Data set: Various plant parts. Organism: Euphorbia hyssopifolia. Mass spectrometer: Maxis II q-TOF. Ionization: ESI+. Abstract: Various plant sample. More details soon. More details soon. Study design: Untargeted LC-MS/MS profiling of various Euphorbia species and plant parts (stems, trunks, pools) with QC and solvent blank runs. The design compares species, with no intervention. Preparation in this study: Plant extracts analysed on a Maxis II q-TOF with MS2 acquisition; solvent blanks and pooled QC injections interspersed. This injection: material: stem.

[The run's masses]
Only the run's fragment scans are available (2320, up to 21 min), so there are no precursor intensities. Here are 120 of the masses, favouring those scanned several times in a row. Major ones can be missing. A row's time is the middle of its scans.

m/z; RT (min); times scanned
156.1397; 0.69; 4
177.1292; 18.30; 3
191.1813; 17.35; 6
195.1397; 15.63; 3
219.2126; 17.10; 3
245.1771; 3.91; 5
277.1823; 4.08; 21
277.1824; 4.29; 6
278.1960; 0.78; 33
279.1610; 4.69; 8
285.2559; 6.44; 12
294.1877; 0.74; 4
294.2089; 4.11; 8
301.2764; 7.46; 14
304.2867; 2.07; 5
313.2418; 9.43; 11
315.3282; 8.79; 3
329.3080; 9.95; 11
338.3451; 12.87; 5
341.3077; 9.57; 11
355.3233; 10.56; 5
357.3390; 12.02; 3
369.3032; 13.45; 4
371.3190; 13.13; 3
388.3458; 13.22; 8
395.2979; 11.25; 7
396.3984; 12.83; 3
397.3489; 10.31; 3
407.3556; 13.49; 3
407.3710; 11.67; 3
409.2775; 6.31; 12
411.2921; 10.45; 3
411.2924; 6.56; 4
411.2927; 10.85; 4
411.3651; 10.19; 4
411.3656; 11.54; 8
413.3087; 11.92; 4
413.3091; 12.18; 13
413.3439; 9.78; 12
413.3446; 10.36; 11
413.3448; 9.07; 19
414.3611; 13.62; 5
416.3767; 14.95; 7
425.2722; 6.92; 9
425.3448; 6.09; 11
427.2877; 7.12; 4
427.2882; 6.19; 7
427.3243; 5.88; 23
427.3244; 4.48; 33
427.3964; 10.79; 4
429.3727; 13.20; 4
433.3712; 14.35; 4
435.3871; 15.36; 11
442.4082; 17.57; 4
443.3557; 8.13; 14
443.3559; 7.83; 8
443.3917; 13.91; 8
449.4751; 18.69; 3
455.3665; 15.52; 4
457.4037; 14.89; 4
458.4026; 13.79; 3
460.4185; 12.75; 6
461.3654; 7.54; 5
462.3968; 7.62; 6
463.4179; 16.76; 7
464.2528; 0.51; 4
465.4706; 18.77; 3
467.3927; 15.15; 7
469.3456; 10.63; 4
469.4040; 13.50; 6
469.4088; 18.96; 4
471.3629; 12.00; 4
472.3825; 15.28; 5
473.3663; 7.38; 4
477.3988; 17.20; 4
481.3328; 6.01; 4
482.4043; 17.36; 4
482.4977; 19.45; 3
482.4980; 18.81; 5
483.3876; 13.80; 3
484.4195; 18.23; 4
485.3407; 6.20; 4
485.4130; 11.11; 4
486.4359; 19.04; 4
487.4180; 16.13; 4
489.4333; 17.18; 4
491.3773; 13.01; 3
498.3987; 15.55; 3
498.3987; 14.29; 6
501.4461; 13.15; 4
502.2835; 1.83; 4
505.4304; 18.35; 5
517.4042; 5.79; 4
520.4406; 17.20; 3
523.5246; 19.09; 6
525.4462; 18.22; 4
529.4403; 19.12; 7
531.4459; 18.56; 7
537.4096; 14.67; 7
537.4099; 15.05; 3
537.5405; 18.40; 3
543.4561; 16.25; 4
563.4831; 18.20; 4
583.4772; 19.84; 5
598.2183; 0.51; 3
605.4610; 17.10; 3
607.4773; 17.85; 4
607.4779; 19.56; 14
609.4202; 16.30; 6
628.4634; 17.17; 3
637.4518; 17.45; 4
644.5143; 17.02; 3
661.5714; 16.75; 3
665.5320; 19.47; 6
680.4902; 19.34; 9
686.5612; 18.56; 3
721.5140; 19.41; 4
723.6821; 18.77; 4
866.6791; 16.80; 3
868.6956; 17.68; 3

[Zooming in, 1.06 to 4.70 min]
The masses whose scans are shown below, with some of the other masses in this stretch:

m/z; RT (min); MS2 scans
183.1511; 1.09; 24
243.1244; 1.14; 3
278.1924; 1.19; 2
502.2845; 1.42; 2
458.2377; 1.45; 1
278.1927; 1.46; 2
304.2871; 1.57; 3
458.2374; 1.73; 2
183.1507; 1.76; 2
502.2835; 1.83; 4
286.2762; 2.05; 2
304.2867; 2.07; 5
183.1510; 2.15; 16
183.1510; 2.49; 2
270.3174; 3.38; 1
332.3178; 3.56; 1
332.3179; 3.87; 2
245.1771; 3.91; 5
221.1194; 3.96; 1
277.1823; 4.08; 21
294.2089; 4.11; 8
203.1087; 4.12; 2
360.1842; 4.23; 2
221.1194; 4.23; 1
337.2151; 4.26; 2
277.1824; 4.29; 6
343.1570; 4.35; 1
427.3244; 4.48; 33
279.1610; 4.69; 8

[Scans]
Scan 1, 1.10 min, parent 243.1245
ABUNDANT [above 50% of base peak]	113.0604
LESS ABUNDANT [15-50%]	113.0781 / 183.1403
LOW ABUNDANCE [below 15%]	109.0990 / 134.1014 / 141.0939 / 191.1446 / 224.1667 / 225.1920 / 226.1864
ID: Best ion formula, uncertain: C12H19O5+. (p = 0.58).
Ranked candidates for C12H18O5 [M+H]+:
  C=C(C)C(=O)OCCOCCOC(=O)C(=C)C: 0.38
  other: 0.62

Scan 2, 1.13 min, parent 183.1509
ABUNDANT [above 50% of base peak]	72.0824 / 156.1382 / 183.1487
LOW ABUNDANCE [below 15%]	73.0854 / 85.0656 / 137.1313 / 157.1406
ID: Neutral losses: HCN to 156.1382. Likely formula C10H18N2O ([M+H]+, ion C10H19N2O+). A better scan would help confirm this. (p = 0.92).
Ranked candidates:
  N-(1-cyano-2-methylpropyl)-3-methylbutanamide, CC(C)CC(=O)NC(C#N)C(C)C as [M+H]+: 0.07
  Valrocemide, CCCC(CCC)C(=O)NCC(N)=O as [M+H-H2O]+: 0.04
  N-(1-cyano-2-methylpropyl)-2,2-dimethylpropanamide, CC(C)C(C#N)NC(=O)C(C)(C)C as [M+H]+: 0.03
  other: 0.86

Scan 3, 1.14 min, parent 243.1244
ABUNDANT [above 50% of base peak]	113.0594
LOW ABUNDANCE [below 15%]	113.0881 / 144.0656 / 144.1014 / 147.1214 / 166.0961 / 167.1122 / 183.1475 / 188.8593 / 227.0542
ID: Best ion formula, uncertain: C12H19O5+. (p = 0.60)

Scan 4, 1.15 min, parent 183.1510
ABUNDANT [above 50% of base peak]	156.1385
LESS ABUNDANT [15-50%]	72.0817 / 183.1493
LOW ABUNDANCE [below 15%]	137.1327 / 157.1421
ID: Neutral losses: HCN to 156.1385. Likely formula C10H18N2O ([M+H]+, ion C10H19N2O+). A better scan would help confirm this. (p = 0.92).
Ranked candidates:
  N-(1-cyano-2-methylpropyl)-3-methylbutanamide, CC(C)CC(=O)NC(C#N)C(C)C as [M+H]+: 0.07
  Valrocemide, CCCC(CCC)C(=O)NCC(N)=O as [M+H-H2O]+: 0.04
  N-(1-cyano-2-methylpropyl)-2,2-dimethylpropanamide, CC(C)C(C#N)NC(=O)C(C)(C)C as [M+H]+: 0.03
  other: 0.86

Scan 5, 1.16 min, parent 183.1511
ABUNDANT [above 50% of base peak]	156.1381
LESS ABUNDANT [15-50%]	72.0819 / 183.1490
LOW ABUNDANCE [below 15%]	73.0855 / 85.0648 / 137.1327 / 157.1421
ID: Neutral losses: HCN to 156.1381. Likely formula C10H18N2O ([M+H]+, ion C10H19N2O+). A better scan would help confirm this. (p = 0.89).
Ranked candidates:
  N-(1-cyano-2-methylpropyl)-3-methylbutanamide, CC(C)CC(=O)NC(C#N)C(C)C as [M+H]+: 0.07
  Valrocemide, CCCC(CCC)C(=O)NCC(N)=O as [M+H-H2O]+: 0.03
  N-(1-cyano-2-methylpropyl)-2,2-dimethylpropanamide, CC(C)C(C#N)NC(=O)C(C)(C)C as [M+H]+: 0.03
  other: 0.87

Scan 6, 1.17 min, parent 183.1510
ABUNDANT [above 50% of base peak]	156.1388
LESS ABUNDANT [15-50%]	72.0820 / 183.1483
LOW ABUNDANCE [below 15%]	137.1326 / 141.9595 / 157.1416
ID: Neutral losses: HCN to 156.1388. Likely formula C10H18N2O ([M+H]+, ion C10H19N2O+). A better scan would help confirm this. (p = 0.91).
Ranked candidates:
  N-(1-cyano-2-methylpropyl)-3-methylbutanamide, CC(C)CC(=O)NC(C#N)C(C)C as [M+H]+: 0.07
  Valrocemide, CCCC(CCC)C(=O)NCC(N)=O as [M+H-H2O]+: 0.04
  N-(1-cyano-2-methylpropyl)-2,2-dimethylpropanamide, CC(C)C(C#N)NC(=O)C(C)(C)C as [M+H]+: 0.03
  other: 0.86

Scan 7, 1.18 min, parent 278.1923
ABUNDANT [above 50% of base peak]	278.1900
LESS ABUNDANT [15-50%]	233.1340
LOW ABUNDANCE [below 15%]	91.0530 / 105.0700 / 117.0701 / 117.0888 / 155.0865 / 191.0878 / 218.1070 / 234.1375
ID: Best ion formula, uncertain: C20H24N+. A better scan would help confirm this.

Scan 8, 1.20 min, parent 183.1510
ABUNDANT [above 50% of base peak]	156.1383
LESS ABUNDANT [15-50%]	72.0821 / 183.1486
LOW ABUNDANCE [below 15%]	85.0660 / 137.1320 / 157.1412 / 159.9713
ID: Neutral losses: HCN to 156.1383. Likely formula C10H18N2O ([M+H]+, ion C10H19N2O+). A better scan would help confirm this. (p = 0.91).
Ranked candidates:
  N-(1-cyano-2-methylpropyl)-3-methylbutanamide, CC(C)CC(=O)NC(C#N)C(C)C as [M+H]+: 0.07
  Valrocemide, CCCC(CCC)C(=O)NCC(N)=O as [M+H-H2O]+: 0.04
  N-(1-cyano-2-methylpropyl)-2,2-dimethylpropanamide, CC(C)C(C#N)NC(=O)C(C)(C)C as [M+H]+: 0.03
  other: 0.86

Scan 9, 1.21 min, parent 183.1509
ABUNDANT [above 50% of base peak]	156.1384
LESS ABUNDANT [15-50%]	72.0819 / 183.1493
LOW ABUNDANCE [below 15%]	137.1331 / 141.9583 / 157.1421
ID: Neutral losses: HCN to 156.1384. Likely formula C10H18N2O ([M+H]+, ion C10H19N2O+). A better scan would help confirm this. (p = 0.92).
Ranked candidates:
  N-(1-cyano-2-methylpropyl)-3-methylbutanamide, CC(C)CC(=O)NC(C#N)C(C)C as [M+H]+: 0.07
  Valrocemide, CCCC(CCC)C(=O)NCC(N)=O as [M+H-H2O]+: 0.04
  N-(1-cyano-2-methylpropyl)-2,2-dimethylpropanamide, CC(C)C(C#N)NC(=O)C(C)(C)C as [M+H]+: 0.03
  other: 0.86

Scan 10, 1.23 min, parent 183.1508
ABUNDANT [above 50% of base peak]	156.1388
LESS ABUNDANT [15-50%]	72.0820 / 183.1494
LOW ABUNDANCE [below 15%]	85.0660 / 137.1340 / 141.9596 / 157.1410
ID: Neutral losses: HCN to 156.1388. Likely formula C10H18N2O ([M+H]+, ion C10H19N2O+). A better scan would help confirm this. (p = 0.92).
Ranked candidates:
  N-(1-cyano-2-methylpropyl)-3-methylbutanamide, CC(C)CC(=O)NC(C#N)C(C)C as [M+H]+: 0.07
  Valrocemide, CCCC(CCC)C(=O)NCC(N)=O as [M+H-H2O]+: 0.04
  N-(1-cyano-2-methylpropyl)-2,2-dimethylpropanamide, CC(C)C(C#N)NC(=O)C(C)(C)C as [M+H]+: 0.03
  other: 0.86

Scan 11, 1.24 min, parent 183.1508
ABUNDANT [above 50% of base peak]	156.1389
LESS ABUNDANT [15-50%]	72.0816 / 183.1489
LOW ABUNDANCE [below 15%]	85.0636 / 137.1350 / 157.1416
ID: Neutral losses: HCN to 156.1389. Likely formula C10H18N2O ([M+H]+, ion C10H19N2O+). A better scan would help confirm this. (p = 0.92).
Ranked candidates:
  N-(1-cyano-2-methylpropyl)-3-methylbutanamide, CC(C)CC(=O)NC(C#N)C(C)C as [M+H]+: 0.07
  Valrocemide, CCCC(CCC)C(=O)NCC(N)=O as [M+H-H2O]+: 0.04
  N-(1-cyano-2-methylpropyl)-2,2-dimethylpropanamide, CC(C)C(C#N)NC(=O)C(C)(C)C as [M+H]+: 0.03
  other: 0.86

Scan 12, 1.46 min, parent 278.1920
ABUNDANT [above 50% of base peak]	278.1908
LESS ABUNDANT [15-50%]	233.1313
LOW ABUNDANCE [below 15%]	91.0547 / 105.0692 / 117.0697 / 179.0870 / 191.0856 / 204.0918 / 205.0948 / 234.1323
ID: Neutral losses: C2H7N to 233.1313. Composition C20H24N+; not identified further. A better scan would help confirm this. (p = 0.95)

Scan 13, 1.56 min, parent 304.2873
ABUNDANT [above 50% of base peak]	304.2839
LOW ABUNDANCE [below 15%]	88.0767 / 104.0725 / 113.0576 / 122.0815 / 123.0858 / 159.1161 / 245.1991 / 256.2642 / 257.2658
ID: Composition C17H38NO3+; not identified further. (p = 0.90)

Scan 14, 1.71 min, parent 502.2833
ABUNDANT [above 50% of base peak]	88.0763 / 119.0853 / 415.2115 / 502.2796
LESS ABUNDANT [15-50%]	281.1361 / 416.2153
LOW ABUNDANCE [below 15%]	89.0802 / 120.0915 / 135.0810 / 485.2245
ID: Small ions: 135.0810 C9H11O+, 119.0853 C9H11+, 88.0763 C4H10NO+. Formula: undetermined. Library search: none.

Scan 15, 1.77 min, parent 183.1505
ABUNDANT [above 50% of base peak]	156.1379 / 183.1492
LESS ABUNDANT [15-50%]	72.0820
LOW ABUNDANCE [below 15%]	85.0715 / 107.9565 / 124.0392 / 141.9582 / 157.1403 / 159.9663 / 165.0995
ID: Neutral losses: HCN to 156.1379. Likely formula C10H18N2O ([M+H]+, ion C10H19N2O+). A better scan would help confirm this. (p = 0.92).
Ranked candidates:
  N-(1-cyano-2-methylpropyl)-3-methylbutanamide, CC(C)CC(=O)NC(C#N)C(C)C as [M+H]+: 0.07
  Valrocemide, CCCC(CCC)C(=O)NCC(N)=O as [M+H-H2O]+: 0.04
  N-(1-cyano-2-methylpropyl)-2,2-dimethylpropanamide, CC(C)C(C#N)NC(=O)C(C)(C)C as [M+H]+: 0.03
  other: 0.86

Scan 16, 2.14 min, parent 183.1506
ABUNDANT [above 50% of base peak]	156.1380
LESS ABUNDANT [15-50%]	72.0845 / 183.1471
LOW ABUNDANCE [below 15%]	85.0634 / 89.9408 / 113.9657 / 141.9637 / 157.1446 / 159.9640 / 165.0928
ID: Neutral losses: HCN to 156.1380. Likely formula C10H18N2O ([M+H]+, ion C10H19N2O+). A better scan would help confirm this. (p = 0.92).
Ranked candidates:
  N-(1-cyano-2-methylpropyl)-3-methylbutanamide, CC(C)CC(=O)NC(C#N)C(C)C as [M+H]+: 0.07
  Valrocemide, CCCC(CCC)C(=O)NCC(N)=O as [M+H-H2O]+: 0.04
  N-(1-cyano-2-methylpropyl)-2,2-dimethylpropanamide, CC(C)C(C#N)NC(=O)C(C)(C)C as [M+H]+: 0.03
  other: 0.86

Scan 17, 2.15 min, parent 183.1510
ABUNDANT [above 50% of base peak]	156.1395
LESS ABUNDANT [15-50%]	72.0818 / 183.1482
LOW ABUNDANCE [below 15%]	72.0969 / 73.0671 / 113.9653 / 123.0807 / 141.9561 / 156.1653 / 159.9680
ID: Neutral losses: HCN to 156.1395. Composition C10H19N2O+; not identified further. A better scan would help confirm this.

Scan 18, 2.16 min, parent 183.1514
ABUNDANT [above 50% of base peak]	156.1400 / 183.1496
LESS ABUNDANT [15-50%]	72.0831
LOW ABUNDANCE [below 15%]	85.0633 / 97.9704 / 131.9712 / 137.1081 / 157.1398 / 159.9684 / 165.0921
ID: Neutral losses: HCN to 156.1400. Composition C10H19N2O+; not identified further. A better scan would help confirm this. Much of the strong signal is not assigned to this ion.

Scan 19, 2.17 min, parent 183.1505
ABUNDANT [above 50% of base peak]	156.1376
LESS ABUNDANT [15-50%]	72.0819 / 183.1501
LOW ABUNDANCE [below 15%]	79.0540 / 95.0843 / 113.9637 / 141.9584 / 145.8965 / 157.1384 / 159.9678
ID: Neutral losses: HCN to 156.1376. Likely formula C10H18N2O ([M+H]+, ion C10H19N2O+). A better scan would help confirm this. (p = 0.92).
Ranked candidates:
  N-(1-cyano-2-methylpropyl)-3-methylbutanamide, CC(C)CC(=O)NC(C#N)C(C)C as [M+H]+: 0.07
  Valrocemide, CCCC(CCC)C(=O)NCC(N)=O as [M+H-H2O]+: 0.04
  N-(1-cyano-2-methylpropyl)-2,2-dimethylpropanamide, CC(C)C(C#N)NC(=O)C(C)(C)C as [M+H]+: 0.03
  other: 0.86

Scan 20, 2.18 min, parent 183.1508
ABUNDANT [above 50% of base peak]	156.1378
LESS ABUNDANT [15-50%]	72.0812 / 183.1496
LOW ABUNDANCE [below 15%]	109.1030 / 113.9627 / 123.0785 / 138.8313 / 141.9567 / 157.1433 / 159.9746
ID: Neutral losses: HCN to 156.1378. Likely formula C10H18N2O ([M+H]+, ion C10H19N2O+). A better scan would help confirm this. (p = 0.92).
Ranked candidates:
  N-(1-cyano-2-methylpropyl)-3-methylbutanamide, CC(C)CC(=O)NC(C#N)C(C)C as [M+H]+: 0.07
  Valrocemide, CCCC(CCC)C(=O)NCC(N)=O as [M+H-H2O]+: 0.04
  N-(1-cyano-2-methylpropyl)-2,2-dimethylpropanamide, CC(C)C(C#N)NC(=O)C(C)(C)C as [M+H]+: 0.03
  other: 0.86

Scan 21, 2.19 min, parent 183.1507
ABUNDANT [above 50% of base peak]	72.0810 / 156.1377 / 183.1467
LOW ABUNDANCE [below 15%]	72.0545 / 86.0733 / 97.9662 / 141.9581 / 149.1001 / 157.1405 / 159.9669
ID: Neutral losses: HCN to 156.1377. Small ions: 72.0810 C4H10N+. Ranked ion formulas (unconfirmed): C10H19N2O+, score 0.25. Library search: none.

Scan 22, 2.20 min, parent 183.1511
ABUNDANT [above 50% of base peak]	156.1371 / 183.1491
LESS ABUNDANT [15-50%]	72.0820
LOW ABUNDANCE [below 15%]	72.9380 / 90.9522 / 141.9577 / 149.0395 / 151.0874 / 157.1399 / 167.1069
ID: Composition C10H19N2O+; not identified further. A better scan would help confirm this.

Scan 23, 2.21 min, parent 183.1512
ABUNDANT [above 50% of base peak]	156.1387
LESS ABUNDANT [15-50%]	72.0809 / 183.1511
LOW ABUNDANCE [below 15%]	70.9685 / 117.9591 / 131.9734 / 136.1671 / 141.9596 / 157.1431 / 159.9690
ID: Neutral losses: HCN to 156.1387. Likely formula C10H18N2O ([M+H]+, ion C10H19N2O+). A better scan would help confirm this. (p = 0.92).
Ranked candidates:
  N-(1-cyano-2-methylpropyl)-3-methylbutanamide, CC(C)CC(=O)NC(C#N)C(C)C as [M+H]+: 0.07
  Valrocemide, CCCC(CCC)C(=O)NCC(N)=O as [M+H-H2O]+: 0.04
  N-(1-cyano-2-methylpropyl)-2,2-dimethylpropanamide, CC(C)C(C#N)NC(=O)C(C)(C)C as [M+H]+: 0.03
  other: 0.86

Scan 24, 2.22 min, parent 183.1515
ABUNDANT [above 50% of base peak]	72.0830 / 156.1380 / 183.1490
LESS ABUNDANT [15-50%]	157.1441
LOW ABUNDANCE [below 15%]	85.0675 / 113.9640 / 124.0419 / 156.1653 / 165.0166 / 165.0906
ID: Neutral losses: HCN to 156.1380. Likely formula C10H18N2O ([M+H]+, ion C10H19N2O+). A better scan would help confirm this. (p = 0.80)

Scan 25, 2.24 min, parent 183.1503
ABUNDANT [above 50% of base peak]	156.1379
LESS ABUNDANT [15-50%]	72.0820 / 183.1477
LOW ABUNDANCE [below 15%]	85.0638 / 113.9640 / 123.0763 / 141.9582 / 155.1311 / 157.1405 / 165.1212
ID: Neutral losses: HCN to 156.1379. Likely formula C10H18N2O ([M+H]+, ion C10H19N2O+). A better scan would help confirm this. (p = 0.92).
Ranked candidates:
  N-(1-cyano-2-methylpropyl)-3-methylbutanamide, CC(C)CC(=O)NC(C#N)C(C)C as [M+H]+: 0.07
  Valrocemide, CCCC(CCC)C(=O)NCC(N)=O as [M+H-H2O]+: 0.04
  N-(1-cyano-2-methylpropyl)-2,2-dimethylpropanamide, CC(C)C(C#N)NC(=O)C(C)(C)C as [M+H]+: 0.03
  other: 0.86

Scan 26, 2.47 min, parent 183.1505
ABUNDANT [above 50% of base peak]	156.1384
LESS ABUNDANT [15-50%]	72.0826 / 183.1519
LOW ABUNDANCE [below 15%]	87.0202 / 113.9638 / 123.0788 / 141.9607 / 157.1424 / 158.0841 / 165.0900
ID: Neutral losses: HCN to 156.1384. Likely formula C10H18N2O ([M+H]+, ion C10H19N2O+). A better scan would help confirm this. (p = 0.92).
Ranked candidates:
  N-(1-cyano-2-methylpropyl)-3-methylbutanamide, CC(C)CC(=O)NC(C#N)C(C)C as [M+H]+: 0.07
  Valrocemide, CCCC(CCC)C(=O)NCC(N)=O as [M+H-H2O]+: 0.04
  N-(1-cyano-2-methylpropyl)-2,2-dimethylpropanamide, CC(C)C(C#N)NC(=O)C(C)(C)C as [M+H]+: 0.03
  other: 0.86

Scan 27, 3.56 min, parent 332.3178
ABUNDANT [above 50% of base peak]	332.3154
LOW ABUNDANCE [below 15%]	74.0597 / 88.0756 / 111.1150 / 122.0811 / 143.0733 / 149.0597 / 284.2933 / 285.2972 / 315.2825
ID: Best ion formula, uncertain: C19H42NO3+.

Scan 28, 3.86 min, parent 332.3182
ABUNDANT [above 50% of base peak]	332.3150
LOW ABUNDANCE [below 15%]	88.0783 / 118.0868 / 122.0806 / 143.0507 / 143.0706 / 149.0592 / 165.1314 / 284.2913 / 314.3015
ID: Small ions: 122.0806 C4H12NO3+, 118.0868 C5H12NO2+. Formula: undetermined. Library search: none.

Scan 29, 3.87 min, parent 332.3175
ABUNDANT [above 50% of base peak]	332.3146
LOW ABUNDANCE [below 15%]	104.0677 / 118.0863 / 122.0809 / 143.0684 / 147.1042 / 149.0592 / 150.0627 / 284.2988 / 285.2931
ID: Small ions: 122.0809 C4H12NO3+, 118.0863 C5H12NO2+. Formula: undetermined. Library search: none.

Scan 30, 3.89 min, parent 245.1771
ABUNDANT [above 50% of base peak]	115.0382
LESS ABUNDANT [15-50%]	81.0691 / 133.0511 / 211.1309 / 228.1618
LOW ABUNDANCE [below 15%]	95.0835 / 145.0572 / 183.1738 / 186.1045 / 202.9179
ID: Best ion formula, uncertain: C13H25O4+. A better scan would help confirm this.

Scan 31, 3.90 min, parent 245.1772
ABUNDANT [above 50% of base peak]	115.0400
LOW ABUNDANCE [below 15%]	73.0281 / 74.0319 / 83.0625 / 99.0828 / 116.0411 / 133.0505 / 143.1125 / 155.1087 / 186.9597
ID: Best ion formula, uncertain: C13H25O4+. A better scan would help confirm this.

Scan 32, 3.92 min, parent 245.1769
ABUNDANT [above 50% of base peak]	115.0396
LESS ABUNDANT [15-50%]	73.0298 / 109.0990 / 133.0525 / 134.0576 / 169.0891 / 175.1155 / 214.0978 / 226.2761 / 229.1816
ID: Best ion formula, uncertain: C13H25O4+. Much of the strong signal is not assigned to this ion.

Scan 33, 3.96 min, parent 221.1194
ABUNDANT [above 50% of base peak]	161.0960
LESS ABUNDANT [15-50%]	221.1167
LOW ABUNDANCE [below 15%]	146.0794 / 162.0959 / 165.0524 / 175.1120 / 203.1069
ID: Neutral losses: C2H4O2 to 161.0960. Best ion formula, uncertain: C13H17O3+. This spectrum alone may not be enough to confirm it. (p = 0.81)

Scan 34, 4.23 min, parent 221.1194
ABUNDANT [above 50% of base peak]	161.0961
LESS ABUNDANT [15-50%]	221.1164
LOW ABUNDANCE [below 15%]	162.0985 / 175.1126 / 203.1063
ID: Composition C13H17O3+; not identified further. (p = 1.00)

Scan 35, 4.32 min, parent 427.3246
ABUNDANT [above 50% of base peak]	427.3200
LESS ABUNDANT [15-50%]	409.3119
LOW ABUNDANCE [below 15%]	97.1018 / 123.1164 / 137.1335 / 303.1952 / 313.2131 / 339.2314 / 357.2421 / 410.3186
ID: Composition C28H43O3+; not identified further. (p = 0.99)

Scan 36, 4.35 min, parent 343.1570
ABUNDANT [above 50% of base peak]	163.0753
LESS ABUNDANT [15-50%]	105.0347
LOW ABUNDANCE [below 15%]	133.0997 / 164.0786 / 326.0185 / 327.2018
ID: Best ion formula, uncertain: C20H23O5+. This ion alone may not settle the call. (p = 0.69)

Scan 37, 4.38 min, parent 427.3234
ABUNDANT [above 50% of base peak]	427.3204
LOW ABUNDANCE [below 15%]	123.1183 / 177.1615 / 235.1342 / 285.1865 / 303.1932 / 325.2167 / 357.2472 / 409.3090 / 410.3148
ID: Neutral losses: H2O to 409.3090. Composition C28H43O3+; not identified further. A better scan would help confirm this.

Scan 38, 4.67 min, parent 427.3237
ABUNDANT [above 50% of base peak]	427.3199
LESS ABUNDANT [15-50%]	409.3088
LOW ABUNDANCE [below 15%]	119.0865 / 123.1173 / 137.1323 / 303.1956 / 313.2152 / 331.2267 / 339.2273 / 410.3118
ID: Composition C28H43O3+; not identified further. (p = 0.97).
Ranked candidates:
  3beta,5alpha,9alpha-trihydroxyergosta-7,22-dien-6-one, CC(C)C(C)C=CC(C)C1CCC2C3=CC(=O)C4(O)CC(O)CCC4(C)C3(O)CCC21C as [M+H-H2O]+: 0.18
  C=C(CCC1(C)OC2OC3CC1C21CCC2C(=CCC4CC(O)CCC42C)C31)C(C)C as [M+H]+: 0.05
  CC(C)C(C)C=CC(C)C1CCC2(O)C3=CC(=O)C4(O)CC(O)CCC4(C)C3CCC12C as [M+H-H2O]+: 0.03
  other: 0.74

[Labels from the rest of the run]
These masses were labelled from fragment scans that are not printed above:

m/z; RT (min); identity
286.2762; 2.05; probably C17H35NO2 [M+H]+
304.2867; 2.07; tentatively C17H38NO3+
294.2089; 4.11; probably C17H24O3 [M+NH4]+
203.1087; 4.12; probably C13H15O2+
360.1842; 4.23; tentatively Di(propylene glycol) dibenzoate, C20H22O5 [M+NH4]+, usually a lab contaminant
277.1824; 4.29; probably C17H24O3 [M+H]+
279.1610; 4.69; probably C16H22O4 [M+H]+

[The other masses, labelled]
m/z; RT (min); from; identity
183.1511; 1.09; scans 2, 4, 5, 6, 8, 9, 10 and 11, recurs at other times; probably C10H18N2O [M+H]+ (perhaps background, or a peak's tail)
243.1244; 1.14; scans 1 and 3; tentatively C12H19O5+
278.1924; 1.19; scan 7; tentatively C20H24N+
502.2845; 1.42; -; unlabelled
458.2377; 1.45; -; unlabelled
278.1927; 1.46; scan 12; probably C20H24N+
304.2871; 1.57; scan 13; C17H38NO3+
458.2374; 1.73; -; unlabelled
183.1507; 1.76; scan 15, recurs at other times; probably C10H18N2O [M+H]+ (perhaps background, or a peak's tail)
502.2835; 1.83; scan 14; unlabelled
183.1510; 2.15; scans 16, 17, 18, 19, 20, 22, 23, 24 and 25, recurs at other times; probably C10H18N2O [M+H]+ (perhaps background, or a peak's tail)
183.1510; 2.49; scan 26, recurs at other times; probably C10H18N2O [M+H]+ (perhaps background, or a peak's tail)
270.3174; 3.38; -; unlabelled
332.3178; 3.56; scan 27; tentatively C19H42NO3+
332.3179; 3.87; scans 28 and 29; unlabelled
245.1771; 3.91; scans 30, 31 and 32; tentatively C13H25O4+
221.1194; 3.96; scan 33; tentatively C13H17O3+
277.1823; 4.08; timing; probably [M+H]+ of the molecule that gives 294.2089 (C17H24O3)
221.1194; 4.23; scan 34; C13H17O3+
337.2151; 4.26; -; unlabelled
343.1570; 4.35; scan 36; tentatively C20H23O5+
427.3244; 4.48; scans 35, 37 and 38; C28H43O3+

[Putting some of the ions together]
- At 4.11 min, 2 masses probably come from one molecule, C17H24O3: 294.2089 [M+NH4]+ and 277.1823 [M+H]+.